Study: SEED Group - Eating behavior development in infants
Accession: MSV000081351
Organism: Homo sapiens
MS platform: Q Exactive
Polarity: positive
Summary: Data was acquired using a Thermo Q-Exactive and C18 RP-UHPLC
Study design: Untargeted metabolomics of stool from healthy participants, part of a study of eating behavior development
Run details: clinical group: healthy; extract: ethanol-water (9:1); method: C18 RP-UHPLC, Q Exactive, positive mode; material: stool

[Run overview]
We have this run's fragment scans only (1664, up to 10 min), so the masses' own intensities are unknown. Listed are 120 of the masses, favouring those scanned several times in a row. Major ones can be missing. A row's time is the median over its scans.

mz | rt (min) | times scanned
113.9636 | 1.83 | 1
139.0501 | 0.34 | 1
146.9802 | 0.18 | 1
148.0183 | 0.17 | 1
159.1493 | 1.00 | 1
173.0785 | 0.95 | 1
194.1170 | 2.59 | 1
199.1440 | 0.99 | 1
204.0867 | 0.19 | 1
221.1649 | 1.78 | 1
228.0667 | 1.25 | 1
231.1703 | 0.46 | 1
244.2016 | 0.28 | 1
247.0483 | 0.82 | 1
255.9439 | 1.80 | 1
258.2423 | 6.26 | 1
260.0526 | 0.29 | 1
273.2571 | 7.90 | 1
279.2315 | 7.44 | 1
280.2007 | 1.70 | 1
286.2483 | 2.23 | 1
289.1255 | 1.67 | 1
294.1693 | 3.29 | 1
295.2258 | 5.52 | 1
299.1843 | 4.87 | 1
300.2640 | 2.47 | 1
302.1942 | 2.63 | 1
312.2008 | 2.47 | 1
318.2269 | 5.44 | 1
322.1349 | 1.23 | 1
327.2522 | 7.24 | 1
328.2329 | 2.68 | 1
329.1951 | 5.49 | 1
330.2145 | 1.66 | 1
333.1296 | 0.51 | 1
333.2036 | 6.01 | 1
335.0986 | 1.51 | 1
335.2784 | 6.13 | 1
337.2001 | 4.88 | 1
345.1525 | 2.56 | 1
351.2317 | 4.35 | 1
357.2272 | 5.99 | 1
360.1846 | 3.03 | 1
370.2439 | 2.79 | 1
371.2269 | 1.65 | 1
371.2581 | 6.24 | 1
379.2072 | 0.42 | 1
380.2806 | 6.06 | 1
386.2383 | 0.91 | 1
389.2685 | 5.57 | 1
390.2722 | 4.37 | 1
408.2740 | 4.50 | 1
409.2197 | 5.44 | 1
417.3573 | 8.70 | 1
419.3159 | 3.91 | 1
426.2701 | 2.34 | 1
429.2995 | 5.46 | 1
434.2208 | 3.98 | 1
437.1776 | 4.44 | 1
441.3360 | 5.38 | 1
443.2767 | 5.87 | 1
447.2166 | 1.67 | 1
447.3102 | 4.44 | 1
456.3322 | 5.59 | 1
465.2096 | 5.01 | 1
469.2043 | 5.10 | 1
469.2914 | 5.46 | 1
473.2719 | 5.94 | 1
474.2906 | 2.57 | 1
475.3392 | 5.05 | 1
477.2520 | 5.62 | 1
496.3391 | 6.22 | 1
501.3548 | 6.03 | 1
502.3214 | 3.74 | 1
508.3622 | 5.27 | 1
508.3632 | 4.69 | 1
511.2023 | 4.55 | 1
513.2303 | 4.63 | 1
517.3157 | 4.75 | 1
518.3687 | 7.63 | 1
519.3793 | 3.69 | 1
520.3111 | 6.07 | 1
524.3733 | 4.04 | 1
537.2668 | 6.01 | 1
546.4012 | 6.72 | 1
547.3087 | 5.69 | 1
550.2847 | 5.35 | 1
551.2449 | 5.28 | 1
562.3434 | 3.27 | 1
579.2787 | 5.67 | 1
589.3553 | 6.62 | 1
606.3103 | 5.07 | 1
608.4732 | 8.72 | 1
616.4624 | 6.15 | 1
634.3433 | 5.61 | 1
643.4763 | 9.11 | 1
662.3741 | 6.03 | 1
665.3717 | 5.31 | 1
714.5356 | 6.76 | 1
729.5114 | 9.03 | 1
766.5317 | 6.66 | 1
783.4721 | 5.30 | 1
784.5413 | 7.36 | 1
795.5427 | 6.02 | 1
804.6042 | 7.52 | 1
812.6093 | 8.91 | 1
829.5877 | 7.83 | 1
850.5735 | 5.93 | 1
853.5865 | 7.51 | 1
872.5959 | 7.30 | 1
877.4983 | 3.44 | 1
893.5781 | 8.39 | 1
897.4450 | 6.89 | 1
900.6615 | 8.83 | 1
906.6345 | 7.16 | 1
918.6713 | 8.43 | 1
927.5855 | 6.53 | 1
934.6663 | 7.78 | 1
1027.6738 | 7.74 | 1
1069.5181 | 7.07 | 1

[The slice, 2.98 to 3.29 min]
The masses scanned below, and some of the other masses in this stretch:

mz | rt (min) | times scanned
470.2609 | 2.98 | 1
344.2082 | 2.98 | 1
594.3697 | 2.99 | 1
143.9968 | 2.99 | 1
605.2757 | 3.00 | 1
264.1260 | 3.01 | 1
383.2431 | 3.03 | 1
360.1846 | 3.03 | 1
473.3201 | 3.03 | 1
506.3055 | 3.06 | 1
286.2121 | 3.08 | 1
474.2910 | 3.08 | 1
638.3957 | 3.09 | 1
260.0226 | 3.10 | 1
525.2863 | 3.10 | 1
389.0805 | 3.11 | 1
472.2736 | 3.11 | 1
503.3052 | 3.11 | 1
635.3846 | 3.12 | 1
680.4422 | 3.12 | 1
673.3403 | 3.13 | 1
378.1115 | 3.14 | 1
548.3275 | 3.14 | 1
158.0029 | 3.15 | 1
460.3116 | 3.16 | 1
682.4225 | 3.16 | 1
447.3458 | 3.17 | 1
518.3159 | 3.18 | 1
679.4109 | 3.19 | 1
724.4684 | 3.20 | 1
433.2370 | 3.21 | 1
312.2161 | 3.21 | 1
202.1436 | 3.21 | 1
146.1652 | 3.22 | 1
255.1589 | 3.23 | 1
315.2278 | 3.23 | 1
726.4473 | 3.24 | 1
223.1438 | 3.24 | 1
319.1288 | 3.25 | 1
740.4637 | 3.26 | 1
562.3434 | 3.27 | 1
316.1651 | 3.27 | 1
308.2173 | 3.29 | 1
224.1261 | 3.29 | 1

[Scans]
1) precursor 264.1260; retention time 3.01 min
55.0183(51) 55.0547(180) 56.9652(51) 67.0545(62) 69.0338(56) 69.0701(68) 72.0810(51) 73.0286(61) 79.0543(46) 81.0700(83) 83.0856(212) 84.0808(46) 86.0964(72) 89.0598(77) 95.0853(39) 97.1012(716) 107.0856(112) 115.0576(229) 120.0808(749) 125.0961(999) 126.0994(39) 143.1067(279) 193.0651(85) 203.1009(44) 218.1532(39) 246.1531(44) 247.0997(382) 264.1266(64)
Likely formula C11H21NO4S ([M+H]+, ion C11H22NO4S+).
Chance of each structure for C11H21NO4S [M+H]+: CCCCCC(CC(=O)O)SCC(N)C(=O)O (in silico) 0.15; something else 0.85
Peak assignments: 264.1266 C11H22NO4S+ (precursor); 247.0997 C11H19O4S+ (NH3 lost); 143.1067 C8H15O2+ (C3H7NO2S lost); 125.0961 C8H13O+ (C3H9NO3S lost); 120.0808 C8H10N+; 115.0576 C6H11S+ (C5H11NO4 lost); 107.0856 C8H11+; 97.1012 C7H13+ (C4H9NO4S lost); 89.0598 C4H9O2+ (C7H13NO2S lost); 86.0964 C5H12N+ (C6H10O4S lost); 84.0808 C5H10N+ (C6H12O4S lost); 83.0856 C6H11+ (C5H11NO4S lost); 81.0700 C6H9+ (C5H13NO4S lost); 79.0543 C6H7+; 73.0286 C3H5O2+ (C8H17NO2S lost); 72.0810 C4H10N+ (C7H12O4S lost); 69.0701 C5H9+ (C6H13NO4S lost); 69.0338 C4H5O+ (C7H17NO3S lost); 67.0545 C5H7+ (C6H15NO4S lost); 55.0547 C4H7+; 55.0183 C3H3O+

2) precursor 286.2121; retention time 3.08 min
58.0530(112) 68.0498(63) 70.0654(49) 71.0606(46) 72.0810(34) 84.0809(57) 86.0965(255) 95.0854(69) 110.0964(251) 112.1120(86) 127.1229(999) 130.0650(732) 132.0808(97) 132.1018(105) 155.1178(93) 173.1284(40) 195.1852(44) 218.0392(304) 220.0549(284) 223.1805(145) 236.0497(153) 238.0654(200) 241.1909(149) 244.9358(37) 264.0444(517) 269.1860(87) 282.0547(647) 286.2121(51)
Best ion formula, uncertain: C14H28N3O3+.
Peak assignments: 286.2121 C14H28N3O3+ (precursor); 269.1860 C14H25N2O3+ (NH3 lost); 241.1909 C13H25N2O2+ (CH3NO lost); 223.1805 C13H23N2O+ (CH5NO2 lost); 195.1852 C12H23N2+ (C2H5NO3 lost); 173.1284 C8H17N2O2+ (C6H11NO lost); 155.1178 C8H15N2O+ (C6H13NO2 lost); 132.1018 C6H14NO2+ (C8H14N2O lost); 132.0808 C9H10N+; 130.0650 C9H8N+; 127.1229 C7H15N2+ (C7H13NO3 lost); 112.1120 C7H14N+ (C7H14N2O3 lost); 110.0964 C7H12N+ (C7H16N2O3 lost); 95.0854 C7H11+ (C7H17N3O3 lost); 86.0965 C5H12N+; 84.0809 C5H10N+; 71.0606 C3H7N2+; 70.0654 C4H8N+; 68.0498 C4H6N+

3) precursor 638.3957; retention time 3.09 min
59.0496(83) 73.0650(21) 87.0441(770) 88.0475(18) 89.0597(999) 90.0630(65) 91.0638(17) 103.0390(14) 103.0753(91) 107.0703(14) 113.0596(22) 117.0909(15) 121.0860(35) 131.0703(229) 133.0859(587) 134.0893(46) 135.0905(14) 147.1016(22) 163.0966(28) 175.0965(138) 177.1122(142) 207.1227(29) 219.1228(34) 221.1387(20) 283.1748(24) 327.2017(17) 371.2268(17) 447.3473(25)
Likely formula C27H56O15 ([M+NH4]+, ion C27H60NO15+).
Peak assignments: 177.1122 C8H17O4+; 175.0965 C8H15O4+; 131.0703 C6H11O3+; 103.0753 C5H11O2+; 89.0597 C4H9O2+; 87.0441 C4H7O2+; 59.0496 C3H7O+

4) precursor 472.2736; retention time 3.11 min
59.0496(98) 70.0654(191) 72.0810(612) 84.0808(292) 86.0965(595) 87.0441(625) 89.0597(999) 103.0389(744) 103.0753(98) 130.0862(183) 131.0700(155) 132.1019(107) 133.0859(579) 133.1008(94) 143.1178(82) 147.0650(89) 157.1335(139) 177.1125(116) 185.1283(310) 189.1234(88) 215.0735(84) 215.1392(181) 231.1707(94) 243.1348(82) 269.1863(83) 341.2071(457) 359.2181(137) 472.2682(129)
Best ion formula, uncertain: C20H42NO11+.
Peak assignments: 177.1125 C8H17O4+; 147.0650 C6H11O4+; 131.0700 C6H11O3+; 103.0753 C5H11O2+; 103.0389 C4H7O3+; 89.0597 C4H9O2+; 87.0441 C4H7O2+; 59.0496 C3H7O+

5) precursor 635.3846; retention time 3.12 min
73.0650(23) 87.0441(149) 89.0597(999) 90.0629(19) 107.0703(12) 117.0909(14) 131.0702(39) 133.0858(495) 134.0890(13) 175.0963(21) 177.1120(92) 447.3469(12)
[M+H]+ of C28H58O15, probably HO-PEG14-OH, OCCOCCOCCOCCOCCOCCOCCOCCOCCOCCOCCOCCOCCOCCO.
Chance of each structure for C28H58O15 [M+H]+: HO-PEG14-OH, OCCOCCOCCOCCOCCOCCOCCOCCOCCOCCOCCOCCOCCOCCO 0.83; something else 0.17
Peak assignments: 177.1120 C8H17O4+; 89.0597 C4H9O2+; 87.0441 C4H7O2+

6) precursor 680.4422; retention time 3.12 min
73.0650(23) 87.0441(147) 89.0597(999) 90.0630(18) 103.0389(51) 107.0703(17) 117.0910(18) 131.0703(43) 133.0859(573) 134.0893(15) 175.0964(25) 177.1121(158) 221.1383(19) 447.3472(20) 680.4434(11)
Likely formula C30H62O15 ([M+NH4]+, ion C30H66NO15+). Class: Organooxygen compounds.
Chance of each structure for C30H62O15 [M+NH4]+: CCOCCOCCOCCOCCOCCOCCOCCOCCOCCOCCOCCOCCOCCOCCO 0.43; OCCOCCOCCOCCOCCOCCOCCCCOCCOCCOCCOCCOCCOCCOCCO 0.17; something else 0.40
Peak assignments: 680.4434 C30H66NO15+ (precursor); 177.1121 C8H17O4+; 131.0703 C6H11O3+; 103.0389 C4H7O3+; 89.0597 C4H9O2+; 87.0441 C4H7O2+

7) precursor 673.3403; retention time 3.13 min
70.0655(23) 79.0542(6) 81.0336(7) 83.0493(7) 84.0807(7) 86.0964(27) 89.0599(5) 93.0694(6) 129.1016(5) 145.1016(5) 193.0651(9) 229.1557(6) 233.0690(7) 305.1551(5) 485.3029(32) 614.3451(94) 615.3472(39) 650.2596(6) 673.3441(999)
Comes out with scan 5, and together they fit one molecule, C28H58O15, as [M+H]+ there and [M+K]+ here. Without that clue: Fragments with one fitting formula: 145.1016 C11H13+, 93.0694 C7H9+, 89.0599 C4H9O2+, 86.0964 C5H12N+, 84.0807 C5H10N+, 83.0493 C5H7O+, 81.0336 C5H5O+, 79.0542 C6H7+, 70.0655 C4H8N+. No confident formula. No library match.

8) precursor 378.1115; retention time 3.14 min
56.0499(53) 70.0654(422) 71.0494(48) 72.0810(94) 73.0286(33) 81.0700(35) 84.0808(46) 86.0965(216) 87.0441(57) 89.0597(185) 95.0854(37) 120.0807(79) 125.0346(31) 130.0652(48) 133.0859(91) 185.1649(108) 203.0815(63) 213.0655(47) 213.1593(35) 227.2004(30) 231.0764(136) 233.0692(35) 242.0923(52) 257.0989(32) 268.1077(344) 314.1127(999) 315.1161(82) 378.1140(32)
Formula candidates: C17H20N3O5S+ 0.74. If right, neutral C17H19N3O5S, [M+H]+. Assuming C17H20N3O5S+: fragments: 314.1127 C16H16N3O4+, 268.1077 C15H14N3O2+, 242.0923 C13H12N3O2+, 231.0764 C12H11N2O3+, 213.0655 C12H9N2O2+, 203.0815 C11H11N2O2+, 130.0652 C9H8N+, 120.0807 C8H10N+, 87.0441 C4H7O2+, 86.0965 C5H12N+, 84.0808 C5H10N+, 72.0810 C4H10N+, 71.0494 C4H7O+, 70.0654 C4H8N+, 56.0499 C3H6N+. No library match.

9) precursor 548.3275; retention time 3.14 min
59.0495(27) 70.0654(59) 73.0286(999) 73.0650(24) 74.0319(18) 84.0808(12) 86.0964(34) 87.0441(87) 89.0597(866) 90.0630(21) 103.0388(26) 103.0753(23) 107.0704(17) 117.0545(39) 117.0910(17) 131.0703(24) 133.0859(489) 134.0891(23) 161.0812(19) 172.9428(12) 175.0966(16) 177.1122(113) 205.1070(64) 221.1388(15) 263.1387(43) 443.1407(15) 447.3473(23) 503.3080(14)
Likely formula C23H46O13 ([M+NH4]+, ion C23H50NO13+). Class: Carboxylic acids and derivatives.
Chance of each structure for C23H46O13 [M+NH4]+: O=COCCOCCOCCOCCOCCOCCOCCOCCOCCOCCOCCO (in silico) 0.20; something else 0.80
Peak assignments: 205.1070 C9H17O5+; 177.1122 C8H17O4+; 89.0597 C4H9O2+; 87.0441 C4H7O2+; 73.0286 C3H5O2+

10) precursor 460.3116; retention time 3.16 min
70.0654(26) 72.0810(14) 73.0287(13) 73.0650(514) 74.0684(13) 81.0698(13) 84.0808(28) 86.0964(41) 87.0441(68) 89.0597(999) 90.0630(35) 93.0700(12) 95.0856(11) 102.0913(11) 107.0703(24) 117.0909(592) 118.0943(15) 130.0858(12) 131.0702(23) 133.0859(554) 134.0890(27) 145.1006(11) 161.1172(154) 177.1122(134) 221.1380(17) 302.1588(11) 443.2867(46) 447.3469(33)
[M+NH4]+ of C20H42O10, probably PEG-10EO, CCOCCOCCOCCOCCOCCOCCOCCOCCOCCO.
Chance of each structure for C20H42O10 [M+NH4]+: PEG-10EO, CCOCCOCCOCCOCCOCCOCCOCCOCCOCCO 0.74; something else 0.26
Peak assignments: 443.2867 C20H43O10+ (NH3 lost); 177.1122 C8H17O4+; 161.1172 C8H17O3+; 117.0909 C6H13O2+; 89.0597 C4H9O2+; 87.0441 C4H7O2+; 73.0650 C4H9O+

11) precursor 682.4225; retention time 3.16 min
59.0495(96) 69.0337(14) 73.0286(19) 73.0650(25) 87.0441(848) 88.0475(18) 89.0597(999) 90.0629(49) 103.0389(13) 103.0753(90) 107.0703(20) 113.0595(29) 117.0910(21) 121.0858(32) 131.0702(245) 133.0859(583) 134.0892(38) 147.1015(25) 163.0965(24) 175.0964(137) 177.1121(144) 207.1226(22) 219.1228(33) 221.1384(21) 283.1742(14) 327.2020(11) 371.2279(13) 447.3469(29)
Likely formula C29H60O16 ([M+NH4]+, ion C29H64NO16+).
Peak assignments: 177.1121 C8H17O4+; 175.0964 C8H15O4+; 131.0702 C6H11O3+; 103.0753 C5H11O2+; 89.0597 C4H9O2+; 87.0441 C4H7O2+; 59.0495 C3H7O+

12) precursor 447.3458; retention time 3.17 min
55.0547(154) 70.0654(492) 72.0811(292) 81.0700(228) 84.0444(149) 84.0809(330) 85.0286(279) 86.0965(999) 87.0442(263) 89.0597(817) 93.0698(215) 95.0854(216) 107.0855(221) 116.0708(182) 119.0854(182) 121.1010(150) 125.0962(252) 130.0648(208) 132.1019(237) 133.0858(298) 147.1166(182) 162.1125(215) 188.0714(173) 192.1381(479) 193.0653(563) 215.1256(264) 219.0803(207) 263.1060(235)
Fragments with one fitting formula: 162.1125 C7H16NO3+, 147.1166 C11H15+, 132.1019 C6H14NO2+, 130.0648 C9H8N+, 125.0962 C8H13O+, 121.1010 C9H13+, 119.0854 C9H11+, 116.0708 C5H10NO2+, 107.0855 C8H11+, 95.0854 C7H11+, 93.0698 C7H9+, 89.0597 C4H9O2+, 87.0442 C4H7O2+, 86.0965 C5H12N+, 85.0286 C4H5O2+, 84.0809 C5H10N+, 84.0444 C4H6NO+, 81.0700 C6H9+, 72.0811 C4H10N+, 70.0654 C4H8N+, 55.0547 C4H7+. No confident formula. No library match.

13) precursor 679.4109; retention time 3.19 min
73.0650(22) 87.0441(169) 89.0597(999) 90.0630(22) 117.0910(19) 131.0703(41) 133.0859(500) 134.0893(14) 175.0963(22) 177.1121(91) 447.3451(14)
[M+H]+ of C30H62O16, probably HO-PEG15-OH, OCCOCCOCCOCCOCCOCCOCCOCCOCCOCCOCCOCCOCCOCCOCCO.
Chance of each structure for C30H62O16 [M+H]+: HO-PEG15-OH, OCCOCCOCCOCCOCCOCCOCCOCCOCCOCCOCCOCCOCCOCCOCCO 0.86; something else 0.14
Peak assignments: 177.1121 C8H17O4+; 131.0703 C6H11O3+; 89.0597 C4H9O2+; 87.0441 C4H7O2+

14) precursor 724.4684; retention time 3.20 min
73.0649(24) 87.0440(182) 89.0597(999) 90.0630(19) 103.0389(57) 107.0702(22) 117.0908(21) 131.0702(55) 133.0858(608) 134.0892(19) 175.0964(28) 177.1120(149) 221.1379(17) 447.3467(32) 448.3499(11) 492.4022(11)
Best ion formula, uncertain: C32H70NO16+.
Chance of each structure for C32H66O16 [M+NH4]+: OCCOCCOCCOCCOCCOCCOCCOCCCCOCCOCCOCCOCCOCCOCCOCCO (in silico) 0.11; CCOCCOCCOCCOCCOCCOCCOCCOCCOCCOCCOCCOCCOCCOCCOCCO 0.04; something else 0.85
Peak assignments: 177.1120 C8H17O4+; 131.0702 C6H11O3+; 103.0389 C4H7O3+; 89.0597 C4H9O2+; 87.0440 C4H7O2+

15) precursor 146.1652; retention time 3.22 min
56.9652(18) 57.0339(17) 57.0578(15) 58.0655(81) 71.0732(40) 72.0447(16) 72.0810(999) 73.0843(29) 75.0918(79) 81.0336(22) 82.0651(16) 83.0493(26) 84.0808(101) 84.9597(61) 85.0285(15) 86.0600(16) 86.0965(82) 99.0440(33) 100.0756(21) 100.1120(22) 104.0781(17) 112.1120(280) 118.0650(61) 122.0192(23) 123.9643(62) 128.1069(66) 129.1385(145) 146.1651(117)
[M+H]+ of C7H19N3, probably spermidine, NCCCCNCCCN. Class: Organonitrogen compounds.
Chance of each structure for C7H19N3 [M+H]+: spermidine, NCCCCNCCCN 0.80; something else 0.20
Peak assignments: 146.1651 C7H20N3+ (precursor); 129.1385 C7H17N2+ (NH3 lost); 86.0965 C5H12N+ (C2H8N2 lost); 75.0918 C3H11N2+ (C4H9N lost); 72.0810 C4H10N+ (C3H10N2 lost); 58.0655 C3H8N+ (C4H12N2 lost)

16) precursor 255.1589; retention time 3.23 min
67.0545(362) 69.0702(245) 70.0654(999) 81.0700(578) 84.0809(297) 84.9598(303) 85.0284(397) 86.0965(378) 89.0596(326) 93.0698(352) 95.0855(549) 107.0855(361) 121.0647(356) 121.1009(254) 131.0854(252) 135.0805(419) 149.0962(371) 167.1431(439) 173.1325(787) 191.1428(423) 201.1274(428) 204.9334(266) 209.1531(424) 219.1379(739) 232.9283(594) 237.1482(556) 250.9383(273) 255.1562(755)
Neutral losses: H2O to 237.1482, 2 H2O to 219.1379, CH2O2 to 209.1531, 3 H2O to 201.1274. Fragments with one fitting formula: 167.1431 C11H19O+, 149.0962 C10H13O+, 135.0805 C9H11O+, 121.1009 C9H13+, 107.0855 C8H11+, 95.0855 C7H11+, 93.0698 C7H9+, 89.0596 C4H9O2+, 86.0965 C5H12N+, 85.0284 C4H5O2+, 84.0809 C5H10N+, 81.0700 C6H9+, 70.0654 C4H8N+, 69.0702 C5H9+, 67.0545 C5H7+. No confident formula. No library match.

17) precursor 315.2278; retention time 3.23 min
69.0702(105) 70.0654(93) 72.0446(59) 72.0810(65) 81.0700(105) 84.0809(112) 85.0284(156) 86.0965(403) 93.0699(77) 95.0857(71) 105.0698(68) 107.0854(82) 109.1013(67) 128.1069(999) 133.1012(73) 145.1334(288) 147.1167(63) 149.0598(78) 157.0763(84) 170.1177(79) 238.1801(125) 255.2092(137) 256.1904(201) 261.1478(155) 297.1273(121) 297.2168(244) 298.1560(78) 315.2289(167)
Likely formula C16H30N2O4 ([M+H]+, ion C16H31N2O4+). Class: Fatty Acyls.
Chance of each structure for C16H30N2O4 [M+H]+: CC(=O)NCCCCCNC(=O)CCCCCCCC(=O)O (in silico) 0.22; something else 0.78
Peak assignments: 315.2289 C16H31N2O4+ (precursor); 297.2168 C16H29N2O3+ (H2O lost); 256.1904 C14H26NO3+ (C2H5NO lost); 238.1801 C14H24NO2+ (C2H7NO2 lost); 170.1177 C9H16NO2+ (C7H15NO2 lost); 157.0763 C10H9N2+; 149.0598 C9H9O2+; 147.1167 C11H15+; 145.1334 C7H17N2O+ (C9H14O3 lost); 128.1069 C7H14NO+ (C9H17NO3 lost); 109.1013 C8H13+; 107.0854 C8H11+; 105.0698 C8H9+; 95.0857 C7H11+; 93.0699 C7H9+; 86.0965 C5H12N+; 85.0284 C4H5O2+; 84.0809 C5H10N+; 81.0700 C6H9+; 72.0810 C4H10N+; 72.0446 C3H6NO+; 70.0654 C4H8N+; 69.0702 C5H9+

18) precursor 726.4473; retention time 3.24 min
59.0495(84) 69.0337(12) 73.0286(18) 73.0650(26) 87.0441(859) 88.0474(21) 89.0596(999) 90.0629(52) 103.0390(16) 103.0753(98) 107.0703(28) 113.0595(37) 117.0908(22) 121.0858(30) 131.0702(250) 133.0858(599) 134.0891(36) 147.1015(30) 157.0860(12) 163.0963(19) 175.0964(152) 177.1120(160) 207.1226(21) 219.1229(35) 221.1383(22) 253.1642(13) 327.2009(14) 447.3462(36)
Likely formula C31H64O17 ([M+NH4]+, ion C31H68NO17+).
Peak assignments: 177.1120 C8H17O4+; 175.0964 C8H15O4+; 131.0702 C6H11O3+; 103.0753 C5H11O2+; 89.0596 C4H9O2+; 87.0441 C4H7O2+; 59.0495 C3H7O+

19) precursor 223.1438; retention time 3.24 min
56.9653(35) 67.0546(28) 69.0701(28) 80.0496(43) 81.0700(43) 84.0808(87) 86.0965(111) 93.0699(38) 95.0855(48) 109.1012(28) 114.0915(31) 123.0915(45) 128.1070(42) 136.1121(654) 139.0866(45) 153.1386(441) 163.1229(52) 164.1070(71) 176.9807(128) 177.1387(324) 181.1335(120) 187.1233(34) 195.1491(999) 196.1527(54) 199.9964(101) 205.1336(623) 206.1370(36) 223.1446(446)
Ion formula C12H19N2O2+; adduct and structure open.
Peak assignments: 223.1446 C12H19N2O2+ (precursor); 205.1336 C12H17N2O+ (H2O lost); 195.1491 C11H19N2O+ (CO lost); 181.1335 C10H17N2O+ (C2H2O lost); 177.1387 C11H17N2+ (CH2O2 lost); 164.1070 C10H14NO+ (C2H5NO lost); 163.1229 C10H15N2+ (C2H4O2 lost); 153.1386 C9H17N2+ (C3H2O2 lost); 139.0866 C7H11N2O+ (C5H8O lost); 136.1121 C9H14N+ (C3H5NO2 lost); 128.1070 C7H14NO+ (C5H5NO lost); 123.0915 C7H11N2+ (C5H8O2 lost); 95.0855 C7H11+ (C5H8N2O2 lost); 86.0965 C5H12N+ (C7H7NO2 lost); 84.0808 C5H10N+ (C7H9NO2 lost); 81.0700 C6H9+ (C6H10N2O2 lost); 80.0496 C5H6N+ (C7H13NO2 lost)

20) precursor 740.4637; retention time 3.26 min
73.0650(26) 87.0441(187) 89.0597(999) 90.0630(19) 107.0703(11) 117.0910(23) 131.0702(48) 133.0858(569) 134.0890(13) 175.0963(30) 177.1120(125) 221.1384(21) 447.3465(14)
[M+NH4]+ of C32H66O17, probably HO-PEG16-OH, OCCOCCOCCOCCOCCOCCOCCOCCOCCOCCOCCOCCOCCOCCOCCOCCO.
Chance of each structure for C32H66O17 [M+NH4]+: HO-PEG16-OH, OCCOCCOCCOCCOCCOCCOCCOCCOCCOCCOCCOCCOCCOCCOCCOCCO 0.84; something else 0.16
Peak assignments: 177.1120 C8H17O4+; 131.0702 C6H11O3+; 89.0597 C4H9O2+; 87.0441 C4H7O2+

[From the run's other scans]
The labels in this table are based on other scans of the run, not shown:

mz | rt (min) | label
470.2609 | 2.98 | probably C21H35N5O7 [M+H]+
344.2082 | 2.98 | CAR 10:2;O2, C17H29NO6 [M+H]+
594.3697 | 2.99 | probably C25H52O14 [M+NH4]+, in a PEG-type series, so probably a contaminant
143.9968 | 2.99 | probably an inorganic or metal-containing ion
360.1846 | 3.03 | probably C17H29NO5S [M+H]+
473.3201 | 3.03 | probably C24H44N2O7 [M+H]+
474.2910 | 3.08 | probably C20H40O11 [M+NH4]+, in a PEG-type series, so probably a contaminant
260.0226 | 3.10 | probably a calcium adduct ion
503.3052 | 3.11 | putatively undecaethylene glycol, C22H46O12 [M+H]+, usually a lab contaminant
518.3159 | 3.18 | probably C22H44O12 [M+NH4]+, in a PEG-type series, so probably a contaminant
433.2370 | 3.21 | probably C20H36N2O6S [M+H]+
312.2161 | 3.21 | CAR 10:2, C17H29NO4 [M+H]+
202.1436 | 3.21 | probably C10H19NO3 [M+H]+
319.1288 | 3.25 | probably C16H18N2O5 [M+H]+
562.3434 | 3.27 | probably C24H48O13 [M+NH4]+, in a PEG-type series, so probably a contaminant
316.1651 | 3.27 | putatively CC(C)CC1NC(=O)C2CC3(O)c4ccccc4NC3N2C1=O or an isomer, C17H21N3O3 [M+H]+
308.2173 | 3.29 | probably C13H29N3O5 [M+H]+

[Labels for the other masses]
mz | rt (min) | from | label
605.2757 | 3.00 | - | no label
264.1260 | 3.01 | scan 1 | probably C11H21NO4S [M+H]+
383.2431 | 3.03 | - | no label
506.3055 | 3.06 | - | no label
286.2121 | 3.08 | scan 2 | tentatively C14H28N3O3+
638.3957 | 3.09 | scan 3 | probably C27H56O15 [M+NH4]+, in a PEG-type series, so probably a contaminant
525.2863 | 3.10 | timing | probably [M+Na]+ of the molecule that gives 503.3052 (putatively undecaethylene glycol), usually a lab contaminant
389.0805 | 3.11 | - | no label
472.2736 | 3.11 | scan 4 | tentatively C20H42NO11+
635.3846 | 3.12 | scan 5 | likely HO-PEG14-OH, C28H58O15 [M+H]+, usually a lab contaminant
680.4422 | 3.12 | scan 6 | probably C30H62O15 [M+NH4]+, in a PEG-type series, so probably a contaminant
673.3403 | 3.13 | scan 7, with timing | probably [M+K]+ of the molecule that gives 635.3846 (likely HO-PEG14-OH), usually a lab contaminant
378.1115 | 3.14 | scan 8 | no label
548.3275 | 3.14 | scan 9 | probably C23H46O13 [M+NH4]+
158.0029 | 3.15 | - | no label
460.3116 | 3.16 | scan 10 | likely PEG-10EO, C20H42O10 [M+NH4]+, usually a lab contaminant
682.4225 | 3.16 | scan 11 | probably C29H60O16 [M+NH4]+, in a PEG-type series, so probably a contaminant
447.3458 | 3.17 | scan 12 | no label
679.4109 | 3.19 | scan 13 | likely HO-PEG15-OH, C30H62O16 [M+H]+, usually a lab contaminant
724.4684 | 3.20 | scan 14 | tentatively C32H70NO16+, in a PEG-type series, so probably a contaminant
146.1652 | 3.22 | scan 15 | likely spermidine, C7H19N3 [M+H]+
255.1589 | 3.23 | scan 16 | no label
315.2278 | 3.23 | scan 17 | probably C16H30N2O4 [M+H]+
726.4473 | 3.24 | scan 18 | probably C31H64O17 [M+NH4]+, in a PEG-type series, so probably a contaminant
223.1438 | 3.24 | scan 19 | C12H19N2O2+
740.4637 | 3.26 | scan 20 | likely HO-PEG16-OH, C32H66O17 [M+NH4]+, usually a lab contaminant
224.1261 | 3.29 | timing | probably [M+Na]+ of the molecule that gives 202.1436 (C10H19NO3)

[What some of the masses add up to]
- At 3.11 min, 2 masses probably come from one molecule, putatively undecaethylene glycol (C22H46O12), usually a lab contaminant: 503.3052 [M+H]+ and 525.2863 [M+Na]+.
- At 3.12 min, 2 masses probably come from one molecule, likely HO-PEG14-OH (C28H58O15), usually a lab contaminant: 635.3846 [M+H]+ and 673.3403 [M+K]+.
- At 3.21 min, 2 masses probably come from one molecule, C10H19NO3: 202.1436 [M+H]+ and 224.1261 [M+Na]+.